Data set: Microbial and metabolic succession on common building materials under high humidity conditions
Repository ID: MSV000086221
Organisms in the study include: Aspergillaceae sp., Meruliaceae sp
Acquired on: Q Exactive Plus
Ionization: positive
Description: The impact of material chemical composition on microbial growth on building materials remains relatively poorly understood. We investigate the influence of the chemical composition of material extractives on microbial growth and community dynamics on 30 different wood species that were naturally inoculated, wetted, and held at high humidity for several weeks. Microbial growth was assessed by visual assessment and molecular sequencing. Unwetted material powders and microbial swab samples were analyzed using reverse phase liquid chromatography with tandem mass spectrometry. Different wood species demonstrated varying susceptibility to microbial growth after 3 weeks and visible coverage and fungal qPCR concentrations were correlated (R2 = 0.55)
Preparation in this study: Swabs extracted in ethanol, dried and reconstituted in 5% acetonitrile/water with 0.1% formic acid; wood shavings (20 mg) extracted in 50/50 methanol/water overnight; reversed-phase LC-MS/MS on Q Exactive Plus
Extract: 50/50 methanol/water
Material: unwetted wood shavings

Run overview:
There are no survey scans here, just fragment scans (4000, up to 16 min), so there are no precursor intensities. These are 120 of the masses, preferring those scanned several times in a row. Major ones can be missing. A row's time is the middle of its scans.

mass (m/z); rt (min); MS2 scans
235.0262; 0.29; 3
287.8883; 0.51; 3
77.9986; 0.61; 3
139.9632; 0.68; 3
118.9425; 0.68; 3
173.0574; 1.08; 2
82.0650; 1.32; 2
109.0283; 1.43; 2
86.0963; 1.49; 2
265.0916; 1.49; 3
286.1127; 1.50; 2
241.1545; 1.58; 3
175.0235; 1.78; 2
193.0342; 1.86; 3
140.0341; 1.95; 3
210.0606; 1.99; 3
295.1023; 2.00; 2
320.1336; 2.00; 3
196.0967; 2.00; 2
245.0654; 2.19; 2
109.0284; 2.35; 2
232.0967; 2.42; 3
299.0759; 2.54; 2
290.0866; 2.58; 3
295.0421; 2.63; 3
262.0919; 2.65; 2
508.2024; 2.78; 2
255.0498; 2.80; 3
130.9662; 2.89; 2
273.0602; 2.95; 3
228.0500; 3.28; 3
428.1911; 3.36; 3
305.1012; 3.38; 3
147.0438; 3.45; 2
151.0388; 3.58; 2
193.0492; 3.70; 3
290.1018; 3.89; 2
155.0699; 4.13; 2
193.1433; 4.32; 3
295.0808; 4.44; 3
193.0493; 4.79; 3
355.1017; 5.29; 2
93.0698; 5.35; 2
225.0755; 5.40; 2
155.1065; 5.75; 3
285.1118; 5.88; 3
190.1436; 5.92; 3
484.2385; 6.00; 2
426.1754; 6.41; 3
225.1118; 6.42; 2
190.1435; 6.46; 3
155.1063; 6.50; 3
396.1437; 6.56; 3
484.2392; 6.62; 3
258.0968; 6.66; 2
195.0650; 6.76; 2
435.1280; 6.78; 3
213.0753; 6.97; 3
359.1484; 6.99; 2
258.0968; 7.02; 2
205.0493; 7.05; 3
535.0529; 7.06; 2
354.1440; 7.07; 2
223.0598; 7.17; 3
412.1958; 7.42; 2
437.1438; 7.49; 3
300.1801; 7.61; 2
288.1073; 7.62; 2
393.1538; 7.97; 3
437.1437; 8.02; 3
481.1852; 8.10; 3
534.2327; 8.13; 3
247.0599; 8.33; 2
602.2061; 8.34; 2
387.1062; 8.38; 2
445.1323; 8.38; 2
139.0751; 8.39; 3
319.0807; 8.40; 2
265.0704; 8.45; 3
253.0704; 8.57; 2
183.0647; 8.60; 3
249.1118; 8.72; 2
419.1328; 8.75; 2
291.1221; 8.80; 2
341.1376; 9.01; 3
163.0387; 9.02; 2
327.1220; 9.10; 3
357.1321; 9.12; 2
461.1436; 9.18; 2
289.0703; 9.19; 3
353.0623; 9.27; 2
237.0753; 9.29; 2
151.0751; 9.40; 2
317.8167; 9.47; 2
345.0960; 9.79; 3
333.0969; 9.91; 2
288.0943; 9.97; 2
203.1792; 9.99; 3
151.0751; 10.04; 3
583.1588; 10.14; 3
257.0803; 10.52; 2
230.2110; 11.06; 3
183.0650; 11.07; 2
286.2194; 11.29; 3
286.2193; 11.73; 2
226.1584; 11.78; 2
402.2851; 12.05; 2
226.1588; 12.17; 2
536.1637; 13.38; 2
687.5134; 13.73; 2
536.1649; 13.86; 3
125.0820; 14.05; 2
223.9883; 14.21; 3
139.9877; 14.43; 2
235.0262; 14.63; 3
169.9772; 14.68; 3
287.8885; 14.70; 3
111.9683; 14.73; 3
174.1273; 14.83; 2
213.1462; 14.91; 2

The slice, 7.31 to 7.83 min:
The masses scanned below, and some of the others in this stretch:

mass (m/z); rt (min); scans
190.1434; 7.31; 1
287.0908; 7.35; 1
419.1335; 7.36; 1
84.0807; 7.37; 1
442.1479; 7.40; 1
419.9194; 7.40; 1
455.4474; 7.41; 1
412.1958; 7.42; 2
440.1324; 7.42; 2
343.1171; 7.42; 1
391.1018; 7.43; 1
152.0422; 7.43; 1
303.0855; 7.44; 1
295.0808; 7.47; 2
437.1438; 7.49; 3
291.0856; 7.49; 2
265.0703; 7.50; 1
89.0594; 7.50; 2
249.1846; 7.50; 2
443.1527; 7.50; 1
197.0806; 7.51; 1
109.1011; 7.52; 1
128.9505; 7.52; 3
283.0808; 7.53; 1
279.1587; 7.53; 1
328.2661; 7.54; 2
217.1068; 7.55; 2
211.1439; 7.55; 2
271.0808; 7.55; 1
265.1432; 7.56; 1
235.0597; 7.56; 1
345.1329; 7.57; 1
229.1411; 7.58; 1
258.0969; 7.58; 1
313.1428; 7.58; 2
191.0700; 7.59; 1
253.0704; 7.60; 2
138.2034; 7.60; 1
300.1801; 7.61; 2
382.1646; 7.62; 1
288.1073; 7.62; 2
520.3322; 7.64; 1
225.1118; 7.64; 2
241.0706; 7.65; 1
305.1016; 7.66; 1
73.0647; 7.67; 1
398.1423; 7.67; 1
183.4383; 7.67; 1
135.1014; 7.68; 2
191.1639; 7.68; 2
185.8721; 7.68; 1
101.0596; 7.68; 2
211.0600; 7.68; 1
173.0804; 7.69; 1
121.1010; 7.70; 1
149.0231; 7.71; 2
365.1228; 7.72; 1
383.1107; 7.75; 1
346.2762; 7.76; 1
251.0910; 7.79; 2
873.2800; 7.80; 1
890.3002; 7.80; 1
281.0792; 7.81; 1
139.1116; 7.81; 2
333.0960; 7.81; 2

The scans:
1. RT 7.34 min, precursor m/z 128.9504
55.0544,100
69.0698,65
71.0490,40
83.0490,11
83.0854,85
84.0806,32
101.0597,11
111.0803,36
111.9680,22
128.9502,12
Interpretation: No confident formula. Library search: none.

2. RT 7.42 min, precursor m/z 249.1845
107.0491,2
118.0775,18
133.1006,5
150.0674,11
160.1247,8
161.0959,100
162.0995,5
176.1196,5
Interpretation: Composition C16H25O2+; not identified further. May be an in-source fragment.
Peaks: 161.0959: C11H13O+ (loss of C5H12O); 150.0674: C9H10O2+•; 133.1006: C10H13+; 118.0775: C9H10+•

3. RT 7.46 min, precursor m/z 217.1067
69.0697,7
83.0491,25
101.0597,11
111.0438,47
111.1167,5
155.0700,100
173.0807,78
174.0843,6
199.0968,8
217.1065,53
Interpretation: [M+H]+ of C10H16O5; best candidate, uncertain: Lactone G (AA-DEG), O=C1CCCCC(=O)OCCOCCO1.
Peaks: 217.1065: C10H17O5+ (precursor); 199.0968: C10H15O4+ (loss of H2O); 173.0807: C8H13O4+ (loss of C2H4O); 155.0700: C8H11O3+ (loss of C2H6O2); 111.1167: C8H15+; 111.0438: C6H7O2+; 101.0597: C5H9O2+; 83.0491: C5H7O+; 69.0697: C5H9+
Ranked candidates for C10H16O5 [M+H]+: Lactone G (AA-DEG), O=C1CCCCC(=O)OCCOCCO1 (0.62); something else (0.38)

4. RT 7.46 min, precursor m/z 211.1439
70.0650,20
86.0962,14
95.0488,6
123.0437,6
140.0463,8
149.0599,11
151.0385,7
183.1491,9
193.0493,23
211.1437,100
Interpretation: Composition C11H19N2O2+; not identified further. Class: Carboxylic acids and derivatives.
Peaks: 211.1437: C11H19N2O2+ (precursor); 183.1491: C10H19N2O+ (loss of CO); 123.0437: C7H7O2+ (loss of C4H12N2); 95.0488: C6H7O+; 86.0962: C5H12N+; 70.0650: C4H8N+

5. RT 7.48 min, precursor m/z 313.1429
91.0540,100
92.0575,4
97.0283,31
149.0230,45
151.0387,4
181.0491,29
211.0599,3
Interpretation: Likely Benzyl butyl phthalate, CCCCOC(=O)c1ccccc1C(=O)OCc1ccccc1 or a close isomer (C19H20O4, [M+H]+). Class: Benzene and substituted derivatives.
Peaks: 181.0491: C9H9O4+; 151.0387: C8H7O3+; 149.0230: C8H5O3+; 97.0283: C5H5O2+; 91.0540: C7H7+
Ranked candidates for C19H20O4 [M+H]+: Benzyl butyl phthalate, CCCCOC(=O)c1ccccc1C(=O)OCc1ccccc1 (0.38); 1-O-benzyl 2-O-(2-methylpropyl) benzene-1,2-dicarboxylate, CC(C)COC(=O)c1ccccc1C(=O)OCc1ccccc1 (0.04); something else (0.58)

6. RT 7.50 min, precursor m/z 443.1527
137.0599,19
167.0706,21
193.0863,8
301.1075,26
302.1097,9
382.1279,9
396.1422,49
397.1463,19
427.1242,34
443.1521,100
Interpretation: Small ions: 167.0706 C9H11O3+, 137.0599 C8H9O2+. No confident formula. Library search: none.

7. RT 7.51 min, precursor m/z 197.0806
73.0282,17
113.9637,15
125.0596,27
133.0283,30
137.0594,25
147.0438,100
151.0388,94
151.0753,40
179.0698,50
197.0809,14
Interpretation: C10H13O4+; most likely C10H12O4 as [M+H]+. No structure assigned.
Peaks: 197.0809: C10H13O4+ (precursor); 179.0698: C10H11O3+ (loss of H2O); 151.0753: C9H11O2+ (loss of CH2O2); 151.0388: C8H7O3+ (loss of C2H6O); 147.0438: C9H7O2+; 137.0594: C8H9O2+ (loss of C2H4O2); 133.0283: C8H5O2+; 125.0596: C7H9O2+ (loss of C3H4O2); 73.0282: C3H5O2+
Ranked candidates for C10H12O4 [M+H]+: beta-Hydroxypropiovanillone, COc1cc(C(=O)CCO)ccc1O (0.49); 2,4'-dihydroxy-3'-methoxypropiophenone, COc1cc(C(=O)C(C)O)ccc1O (0.10); something else (0.41)

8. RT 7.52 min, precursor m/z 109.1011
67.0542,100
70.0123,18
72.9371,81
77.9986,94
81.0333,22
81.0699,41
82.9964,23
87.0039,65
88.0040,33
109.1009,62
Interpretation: Ion formula probably C8H13+. Much of the strong signal is not assigned to this ion.

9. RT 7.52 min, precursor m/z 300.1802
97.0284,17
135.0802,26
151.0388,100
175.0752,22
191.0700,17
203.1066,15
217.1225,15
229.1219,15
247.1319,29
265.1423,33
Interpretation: C15H26NO5+; most likely C15H22O5 as [M+NH4]+. No structure assigned.
Peaks: 265.1423: C15H21O4+ (loss of H2O + NH3); 247.1319: C15H19O3+ (loss of 2 H2O + NH3); 229.1219: C15H17O2+; 217.1225: C14H17O2+; 203.1066: C13H15O2+; 151.0388: C8H7O3+; 135.0802: C9H11O+; 97.0284: C5H5O2+

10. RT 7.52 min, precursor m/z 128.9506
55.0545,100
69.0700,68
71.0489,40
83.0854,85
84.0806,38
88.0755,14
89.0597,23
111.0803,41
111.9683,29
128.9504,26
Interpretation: No confident formula. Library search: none.

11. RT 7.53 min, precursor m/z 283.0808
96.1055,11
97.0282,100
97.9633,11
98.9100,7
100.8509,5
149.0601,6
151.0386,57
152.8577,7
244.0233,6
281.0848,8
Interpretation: Composition C13H15O7+; not identified further. Another ion of the same compound would help confirm this.
Peaks: 151.0386: C8H7O3+; 149.0601: C9H9O2+; 97.0282: C5H5O2+

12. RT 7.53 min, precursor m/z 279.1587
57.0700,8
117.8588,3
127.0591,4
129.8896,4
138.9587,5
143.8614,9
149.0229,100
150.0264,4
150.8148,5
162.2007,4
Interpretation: C16H23O4+; most likely C16H22O4 as [M+H]+. No structure assigned. Class: Benzene and substituted derivatives.
Peaks: 149.0229: C8H5O3+; 57.0700: C4H9+
Ranked candidates for C16H22O4 [M+H]+: Dibutyl phthalate, CCCCOC(=O)c1ccccc1C(=O)OCCCC (0.43); Diisobutyl phthalate, CC(C)COC(=O)c1ccccc1C(=O)OCC(C)C (0.08); Octyl hydrogen phthalate, CCCCCCCCOC(=O)c1ccccc1C(=O)O (0.04); something else (0.45)

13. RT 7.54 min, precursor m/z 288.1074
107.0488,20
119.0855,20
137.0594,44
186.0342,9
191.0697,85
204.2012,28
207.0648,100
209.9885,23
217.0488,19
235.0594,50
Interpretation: Composition C12H18NO7+; not identified further.
Peaks: 235.0594: C12H11O5+ (loss of 2 H2O + NH3); 217.0488: C12H9O4+; 207.0648: C11H11O4+; 191.0697: C11H11O3+; 137.0594: C8H9O2+; 119.0855: C9H11+; 107.0488: C7H7O+

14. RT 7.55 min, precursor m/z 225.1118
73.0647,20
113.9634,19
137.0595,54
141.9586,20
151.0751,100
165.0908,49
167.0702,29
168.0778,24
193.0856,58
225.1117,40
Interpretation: Composition C12H17O4+; not identified further.
Peaks: 225.1117: C12H17O4+ (precursor); 193.0856: C11H13O3+ (loss of CH4O); 168.0778: C9H12O3+•; 167.0702: C9H11O3+ (loss of C3H6O); 165.0908: C10H13O2+ (loss of C2H4O2); 151.0751: C9H11O2+ (loss of C3H6O2); 137.0595: C8H9O2+ (loss of C4H8O2); 73.0647: C4H9O+

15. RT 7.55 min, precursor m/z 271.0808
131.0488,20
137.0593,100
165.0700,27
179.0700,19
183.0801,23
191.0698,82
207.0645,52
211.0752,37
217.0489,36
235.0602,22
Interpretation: Ion formula probably C12H15O7+.
Peaks: 235.0602: C12H11O5+ (loss of 2 H2O); 217.0489: C12H9O4+ (loss of 3 H2O); 207.0645: C11H11O4+ (loss of CH2O2 + H2O); 191.0698: C11H11O3+ (loss of CH4O4); 179.0700: C10H11O3+ (loss of C2H4O4); 137.0593: C8H9O2+; 131.0488: C9H7O+
Ranked candidates for C12H14O7 [M+H]+: COc1cc(C(O)C(O)CC(=O)O)c(C=O)cc1O (0.05); COc1ccc(C=O)c(C(O)C(O)CC(=O)O)c1O (0.05); 3-(3,5-dioxooxan-2-yl)-5,6-dihydroxy-2-oxohept-3-enal, CC(O)C(O)C=C(C(=O)C=O)C1OCC(=O)CC1=O (0.03); something else (0.87)

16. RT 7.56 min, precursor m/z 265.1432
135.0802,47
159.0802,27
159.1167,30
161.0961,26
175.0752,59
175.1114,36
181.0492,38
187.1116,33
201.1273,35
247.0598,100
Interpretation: Elutes with scan 9, and the two masses fit one molecule, C15H22O5, as [M+NH4]+ there and [M+H-H2O]+ here. That would make the ion C15H21O4+.
Peaks: 201.1273: C14H17O+ (loss of CH2O2 + H2O); 187.1116: C13H15O+ (loss of C2H6O3); 181.0492: C9H9O4+ (loss of C6H12); 175.1114: C12H15O+ (loss of C3H6O3); 175.0752: C11H11O2+ (loss of C4H10O2); 161.0961: C11H13O+; 159.1167: C12H15+; 159.0802: C11H11O+; 135.0802: C9H11O+

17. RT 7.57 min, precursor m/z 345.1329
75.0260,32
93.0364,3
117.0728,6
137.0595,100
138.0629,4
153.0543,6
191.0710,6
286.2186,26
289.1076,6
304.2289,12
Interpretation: C19H21O6+; most likely C19H20O6 as [M+H]+. No structure assigned.
Peaks: 289.1076: C16H17O5+ (loss of C3H4O); 153.0543: C8H9O3+; 137.0595: C8H9O2+

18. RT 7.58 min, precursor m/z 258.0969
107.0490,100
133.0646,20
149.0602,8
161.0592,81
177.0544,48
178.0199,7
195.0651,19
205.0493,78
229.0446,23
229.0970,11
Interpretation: C11H16NO6+; most likely C11H12O6 as [M+NH4]+. No structure assigned.
Peaks: 205.0493: C11H9O4+ (loss of 2 H2O + NH3); 195.0651: C10H11O4+ (loss of CH5NO2); 177.0544: C10H9O3+; 161.0592: C10H9O2+; 149.0602: C9H9O2+; 133.0646: C9H9O+; 107.0490: C7H7O+
Ranked candidates for C11H12O6 [M+NH4]+: Eucomic acid, O=C(O)CC(O)(Cc1ccc(O)cc1)C(=O)O (0.32); something else (0.68)

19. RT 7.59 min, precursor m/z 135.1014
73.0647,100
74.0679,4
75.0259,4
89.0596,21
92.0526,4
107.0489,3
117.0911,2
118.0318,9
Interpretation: Likely 2-(2-Ethoxyethoxy)ethanol, CCOCCOCCO (C6H14O3, [M+H]+). Class: Organooxygen compounds.
Peaks: 89.0596: C4H9O2+ (loss of C2H6O); 73.0647: C4H9O+ (loss of C2H6O2)
Ranked candidates for C6H14O3 [M+H]+: 2-(2-Ethoxyethoxy)ethanol, CCOCCOCCO (0.80); something else (0.20)

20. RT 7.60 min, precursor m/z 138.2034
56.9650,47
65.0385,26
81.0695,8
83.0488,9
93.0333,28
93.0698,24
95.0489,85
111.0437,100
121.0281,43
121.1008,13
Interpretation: No confident formula. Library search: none.

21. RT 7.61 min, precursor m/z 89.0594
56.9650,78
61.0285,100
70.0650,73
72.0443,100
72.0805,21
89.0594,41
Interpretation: Precursor loses C2H4 to 61.0285. Small ions: 61.0285 C2H5O2+. No confident formula. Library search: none.

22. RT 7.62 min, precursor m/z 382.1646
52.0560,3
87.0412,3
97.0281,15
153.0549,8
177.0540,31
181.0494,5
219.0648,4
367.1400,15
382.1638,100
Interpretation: Ion formula probably C22H24NO5+.
Peaks: 382.1638: C22H24NO5+ (precursor); 367.1400: C21H21NO5+•; 219.0648: C12H11O4+; 181.0494: C9H9O4+; 177.0540: C10H9O3+; 153.0549: C8H9O3+; 97.0281: C5H5O2+

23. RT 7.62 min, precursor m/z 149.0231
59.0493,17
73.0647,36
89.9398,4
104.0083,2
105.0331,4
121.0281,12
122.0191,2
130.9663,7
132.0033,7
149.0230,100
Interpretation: Ion formula probably C8H5O3+. May be an in-source fragment.

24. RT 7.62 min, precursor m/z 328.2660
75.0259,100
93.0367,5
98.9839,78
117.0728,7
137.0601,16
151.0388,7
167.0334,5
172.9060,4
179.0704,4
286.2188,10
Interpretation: Precursor loses C3H6 to 286.2188. No confident formula. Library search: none.

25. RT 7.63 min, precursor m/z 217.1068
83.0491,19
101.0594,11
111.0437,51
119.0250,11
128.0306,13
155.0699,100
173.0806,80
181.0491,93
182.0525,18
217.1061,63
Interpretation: [M+H]+ of C10H16O5; a weak lead is Lactone G (AA-DEG), O=C1CCCCC(=O)OCCOCCO1 or something close to it.
Peaks: 217.1061: C10H17O5+ (precursor); 173.0806: C8H13O4+ (loss of C2H4O); 155.0699: C8H11O3+ (loss of C2H6O2); 111.0437: C6H7O2+; 101.0594: C5H9O2+; 83.0491: C5H7O+
Ranked candidates: Lactone G (AA-DEG), O=C1CCCCC(=O)OCCOCCO1 as [M+H]+ (0.44); bis(2-hydroxyethyl) hexanedioate, O=C(CCCCC(=O)OCCO)OCCO as [M+H-H2O]+ (0.07); 6-[2-(2-hydroxyethoxy)ethoxy]-6-oxohexanoic acid, O=C(O)CCCCC(=O)OCCOCCO as [M+H-H2O]+ (0.06); something else (0.43)

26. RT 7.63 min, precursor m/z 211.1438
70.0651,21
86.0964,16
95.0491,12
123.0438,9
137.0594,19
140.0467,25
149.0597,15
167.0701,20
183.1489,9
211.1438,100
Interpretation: Composition C11H19N2O2+; not identified further. Class: Carboxylic acids and derivatives.
Peaks: 211.1438: C11H19N2O2+ (precursor); 183.1489: C10H19N2O+ (loss of CO); 137.0594: C8H9O2+ (loss of C3H10N2); 123.0438: C7H7O2+ (loss of C4H12N2); 95.0491: C6H7O+; 86.0964: C5H12N+; 70.0651: C4H8N+
Ranked candidates for C11H18N2O2 [M+H]+: Cyclo(proline-leucine), CC(C)CC1NC(=O)C2CCCN2C1=O (0.21); something else (0.79)

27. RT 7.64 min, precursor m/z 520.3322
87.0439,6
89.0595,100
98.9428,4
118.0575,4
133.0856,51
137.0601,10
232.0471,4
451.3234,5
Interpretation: C22H46O12, seen as [M+NH4]+; assigned to undecaethylene glycol, OCCOCCOCCOCCOCCOCCOCCOCCOCCOCCOCCO. Class: Organooxygen compounds.
Peaks: 137.0601: C8H9O2+; 133.0856: C6H13O3+; 89.0595: C4H9O2+; 87.0439: C4H7O2+
Ranked candidates for C22H46O12 [M+NH4]+: undecaethylene glycol, OCCOCCOCCOCCOCCOCCOCCOCCOCCOCCOCCO (0.93); something else (0.07)

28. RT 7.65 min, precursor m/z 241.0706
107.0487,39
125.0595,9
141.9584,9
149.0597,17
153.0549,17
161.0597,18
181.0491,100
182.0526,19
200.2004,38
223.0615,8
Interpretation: Comes out with scan 18, and the two masses fit one molecule, C11H12O6, as [M+NH4]+ there and [M+H]+ here. So this ion is probably C11H13O6+.
Peaks: 181.0491: C9H9O4+ (loss of C2H4O2); 161.0597: C10H9O2+ (loss of CH4O4); 153.0549: C8H9O3+ (loss of C3H4O3); 149.0597: C9H9O2+ (loss of C2H4O4); 125.0595: C7H9O2+; 107.0487: C7H7O+
Ranked candidates for C11H12O6 [M+H]+: CC1=C2C(=O)OC3CC(=O)OC23OOC1(C)C (0.11); Eucomic acid, O=C(O)CC(O)(Cc1ccc(O)cc1)C(=O)O (0.06); COc1c(O)c(CCC(=O)O)cc2c1OCO2 (0.05); something else (0.78)

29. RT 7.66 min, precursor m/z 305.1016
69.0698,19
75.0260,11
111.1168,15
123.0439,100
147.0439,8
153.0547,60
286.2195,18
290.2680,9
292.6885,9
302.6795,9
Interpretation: Composition C16H17O6+; not identified further.
Peaks: 153.0547: C8H9O3+; 147.0439: C9H7O2+; 123.0439: C7H7O2+; 69.0698: C5H9+

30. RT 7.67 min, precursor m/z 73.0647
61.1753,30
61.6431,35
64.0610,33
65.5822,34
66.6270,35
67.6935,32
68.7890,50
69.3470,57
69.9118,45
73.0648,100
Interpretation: C4H9O+; most likely C4H8O as [M+H]+. No structure assigned.

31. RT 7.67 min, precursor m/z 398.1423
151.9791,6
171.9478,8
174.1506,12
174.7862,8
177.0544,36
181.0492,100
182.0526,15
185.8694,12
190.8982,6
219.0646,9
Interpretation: Formula candidates: C22H24NO4S+, score 0.16. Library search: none.

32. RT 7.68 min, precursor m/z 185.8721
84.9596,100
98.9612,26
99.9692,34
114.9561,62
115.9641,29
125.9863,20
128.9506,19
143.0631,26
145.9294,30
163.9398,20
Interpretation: Reads as inorganic or metal-containing ion.

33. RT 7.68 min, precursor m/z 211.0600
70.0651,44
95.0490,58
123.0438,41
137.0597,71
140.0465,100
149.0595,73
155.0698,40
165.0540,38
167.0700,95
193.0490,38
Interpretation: Precursor loses H2O to 193.0490, CO2 to 167.0700, CH2O2 to 165.0540, C2H2O3 to 137.0597. Small ions: 123.0438 C7H7O2+, 95.0490 C6H7O+. No confident formula. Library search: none.

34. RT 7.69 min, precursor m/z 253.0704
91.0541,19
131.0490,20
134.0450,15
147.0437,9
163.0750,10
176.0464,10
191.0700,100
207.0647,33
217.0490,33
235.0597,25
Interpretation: C12H13O6+; most likely C12H12O6 as [M+H]+. No structure assigned.
Peaks: 235.0597: C12H11O5+ (loss of H2O); 217.0490: C12H9O4+ (loss of 2 H2O); 207.0647: C11H11O4+ (loss of CH2O2); 191.0700: C11H11O3+ (loss of CH2O3); 176.0464: C10H8O3+•; 163.0750: C10H11O2+ (loss of C2H2O4); 147.0437: C9H7O2+; 131.0490: C9H7O+; 91.0541: C7H7+

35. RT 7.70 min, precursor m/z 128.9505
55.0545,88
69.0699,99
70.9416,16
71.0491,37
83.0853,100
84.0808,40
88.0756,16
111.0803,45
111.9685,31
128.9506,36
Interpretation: No confident formula. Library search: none.

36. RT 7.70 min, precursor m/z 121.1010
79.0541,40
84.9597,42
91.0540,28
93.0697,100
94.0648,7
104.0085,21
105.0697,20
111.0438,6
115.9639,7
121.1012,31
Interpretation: Composition C9H13+; not identified further. Another ion of the same compound would help confirm this.
Peaks: 121.1012: C9H13+ (precursor); 105.0697: C8H9+ (loss of CH4); 93.0697: C7H9+ (loss of C2H4); 91.0540: C7H7+ (loss of C2H6); 79.0541: C6H7+ (loss of C3H6)

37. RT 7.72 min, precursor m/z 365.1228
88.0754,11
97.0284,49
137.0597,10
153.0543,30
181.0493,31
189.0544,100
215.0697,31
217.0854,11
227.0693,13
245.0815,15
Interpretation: Ion formula probably C18H21O8+.
Peaks: 245.0815: C14H13O4+; 227.0693: C14H11O3+; 217.0854: C13H13O3+; 215.0697: C13H11O3+; 189.0544: C11H9O3+; 181.0493: C9H9O4+; 153.0543: C8H9O3+; 137.0597: C8H9O2+; 97.0284: C5H5O2+

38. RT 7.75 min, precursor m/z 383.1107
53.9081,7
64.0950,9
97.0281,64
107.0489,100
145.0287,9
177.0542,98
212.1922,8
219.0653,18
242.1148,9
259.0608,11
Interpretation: Small ions: 107.0489 C7H7O+, 97.0281 C5H5O2+. Formula candidates: C21H19O7+, score 0.32; C15H20N4O6P+, score 0.11. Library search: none.

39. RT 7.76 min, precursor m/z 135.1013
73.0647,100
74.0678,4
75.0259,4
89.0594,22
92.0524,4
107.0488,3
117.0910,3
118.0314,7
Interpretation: Likely 2-(2-Ethoxyethoxy)ethanol, CCOCCOCCO (C6H14O3, [M+H]+). Class: Organooxygen compounds.
Peaks: 89.0594: C4H9O2+ (loss of C2H6O); 73.0647: C4H9O+ (loss of C2H6O2)
Ranked candidates for C6H14O3 [M+H]+: 2-(2-Ethoxyethoxy)ethanol, CCOCCOCCO (0.80); something else (0.20)

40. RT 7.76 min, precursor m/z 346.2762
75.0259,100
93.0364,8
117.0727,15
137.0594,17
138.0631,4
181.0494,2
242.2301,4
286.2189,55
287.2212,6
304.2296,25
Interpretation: Precursor loses C3H6 to 304.2296. Formula candidates: C19H40NO2S+, score 0.15. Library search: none.

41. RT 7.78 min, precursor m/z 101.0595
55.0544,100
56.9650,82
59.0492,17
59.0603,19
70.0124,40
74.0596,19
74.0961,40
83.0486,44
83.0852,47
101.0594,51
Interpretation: Composition C5H9O2+; not identified further. May be an in-source fragment.

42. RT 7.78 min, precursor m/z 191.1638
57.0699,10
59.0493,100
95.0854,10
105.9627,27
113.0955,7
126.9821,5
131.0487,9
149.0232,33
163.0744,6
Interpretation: C10H23O3+; most likely C10H22O3 as [M+H]+. No structure assigned. Class: Organooxygen compounds.
Peaks: 113.0955: C7H13O+; 95.0854: C7H11+; 59.0493: C3H7O+; 57.0699: C4H9+
Ranked candidates for C10H22O3 [M+H]+: 1-(1-butoxypropan-2-yloxy)propan-2-ol, CCCCOCC(C)OCC(C)O (0.20); 2-(2-butoxypropoxy)propan-1-ol, CCCCOC(C)COC(C)CO (0.04); something else (0.76)

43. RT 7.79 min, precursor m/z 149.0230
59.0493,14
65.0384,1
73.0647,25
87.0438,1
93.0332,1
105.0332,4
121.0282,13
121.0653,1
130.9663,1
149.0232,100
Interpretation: Ion formula probably C8H5O3+. May be an in-source fragment.

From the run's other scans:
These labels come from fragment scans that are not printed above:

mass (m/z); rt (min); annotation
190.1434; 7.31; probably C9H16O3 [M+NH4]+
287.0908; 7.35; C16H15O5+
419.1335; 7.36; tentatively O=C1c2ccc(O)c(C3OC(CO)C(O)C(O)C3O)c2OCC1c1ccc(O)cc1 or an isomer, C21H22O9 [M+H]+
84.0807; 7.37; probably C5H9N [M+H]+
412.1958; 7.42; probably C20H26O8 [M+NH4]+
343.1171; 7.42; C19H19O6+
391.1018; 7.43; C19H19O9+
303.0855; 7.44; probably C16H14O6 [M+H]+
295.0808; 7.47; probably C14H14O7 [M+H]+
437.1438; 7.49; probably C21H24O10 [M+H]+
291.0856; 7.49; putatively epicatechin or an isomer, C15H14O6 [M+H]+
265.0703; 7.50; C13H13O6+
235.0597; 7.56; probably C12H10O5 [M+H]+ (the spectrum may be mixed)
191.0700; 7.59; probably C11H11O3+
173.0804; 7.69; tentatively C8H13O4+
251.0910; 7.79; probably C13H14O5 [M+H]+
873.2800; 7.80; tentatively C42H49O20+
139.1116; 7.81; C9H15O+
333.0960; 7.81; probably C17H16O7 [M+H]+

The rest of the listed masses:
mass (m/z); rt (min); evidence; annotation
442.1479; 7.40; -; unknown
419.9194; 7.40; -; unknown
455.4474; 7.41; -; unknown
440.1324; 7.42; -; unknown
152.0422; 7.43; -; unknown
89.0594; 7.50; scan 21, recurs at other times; unknown (perhaps background, or a peak's tail)
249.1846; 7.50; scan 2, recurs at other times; C16H25O2+ (perhaps background, or a peak's tail)
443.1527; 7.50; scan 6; unknown
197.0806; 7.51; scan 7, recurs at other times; probably C10H12O4 [M+H]+ (perhaps background, or a peak's tail)
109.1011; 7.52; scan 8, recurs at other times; tentatively C8H13+ (the spectrum may be mixed) (perhaps background, or a peak's tail)
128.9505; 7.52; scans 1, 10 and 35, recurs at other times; unknown (perhaps background, or a peak's tail)
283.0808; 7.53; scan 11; probably C13H15O7+
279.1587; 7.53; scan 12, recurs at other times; probably C16H22O4 [M+H]+ (perhaps background, or a peak's tail)
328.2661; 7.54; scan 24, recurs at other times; unknown (perhaps background, or a peak's tail)
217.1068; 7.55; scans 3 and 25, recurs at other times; tentatively Lactone G (AA-DEG), C10H16O5 [M+H]+, usually a lab contaminant (perhaps background, or a peak's tail)
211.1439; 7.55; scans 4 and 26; C11H19N2O2+
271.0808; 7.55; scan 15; tentatively C12H15O7+
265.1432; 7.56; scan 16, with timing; probably [M+H-H2O]+ of the molecule that gives 300.1801 (C15H22O5)
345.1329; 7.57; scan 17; probably C19H20O6 [M+H]+
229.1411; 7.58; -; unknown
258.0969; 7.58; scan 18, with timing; probably [M+NH4]+ of the molecule that gives 241.0706 (C11H12O6)
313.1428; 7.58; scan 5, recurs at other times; likely Benzyl butyl phthalate or an isomer, C19H20O4 [M+H]+, usually a lab contaminant (perhaps background, or a peak's tail)
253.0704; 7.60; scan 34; probably C12H12O6 [M+H]+
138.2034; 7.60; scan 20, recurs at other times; unknown (perhaps background, or a peak's tail)
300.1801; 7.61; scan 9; probably C15H22O5 [M+NH4]+
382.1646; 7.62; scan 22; tentatively C22H24NO5+
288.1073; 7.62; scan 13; C12H18NO7+
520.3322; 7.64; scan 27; undecaethylene glycol, C22H46O12 [M+NH4]+, usually a lab contaminant
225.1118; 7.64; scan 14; C12H17O4+
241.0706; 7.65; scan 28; probably C11H12O6 [M+H]+
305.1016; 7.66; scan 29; C16H17O6+
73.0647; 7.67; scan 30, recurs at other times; probably C4H8O [M+H]+ (perhaps background, or a peak's tail)
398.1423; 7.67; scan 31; unknown
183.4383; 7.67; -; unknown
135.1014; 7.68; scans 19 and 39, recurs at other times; likely 2-(2-Ethoxyethoxy)ethanol, C6H14O3 [M+H]+, usually a lab contaminant (perhaps background, or a peak's tail)
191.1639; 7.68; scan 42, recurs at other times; probably C10H22O3 [M+H]+ (perhaps background, or a peak's tail)
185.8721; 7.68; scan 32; probably an inorganic or metal-containing ion
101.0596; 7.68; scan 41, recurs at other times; probably C5H9O2+ (perhaps background, or a peak's tail)
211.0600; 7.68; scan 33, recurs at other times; unknown (perhaps background, or a peak's tail)
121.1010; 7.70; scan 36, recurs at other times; probably C9H13+ (perhaps background, or a peak's tail)
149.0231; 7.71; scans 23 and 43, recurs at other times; tentatively C8H5O3+ (perhaps background, or a peak's tail)
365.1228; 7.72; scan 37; tentatively C18H21O8+
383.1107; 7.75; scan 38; unknown
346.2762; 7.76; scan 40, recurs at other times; unknown (perhaps background, or a peak's tail)
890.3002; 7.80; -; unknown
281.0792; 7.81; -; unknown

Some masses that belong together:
- At 7.61 min, 2 masses probably come from one molecule, C15H22O5: 300.1801 [M+NH4]+ and 265.1432 [M+H-H2O]+.
- At 7.65 min, 2 masses probably come from one molecule, C11H12O6: 241.0706 [M+H]+ and 258.0969 [M+NH4]+.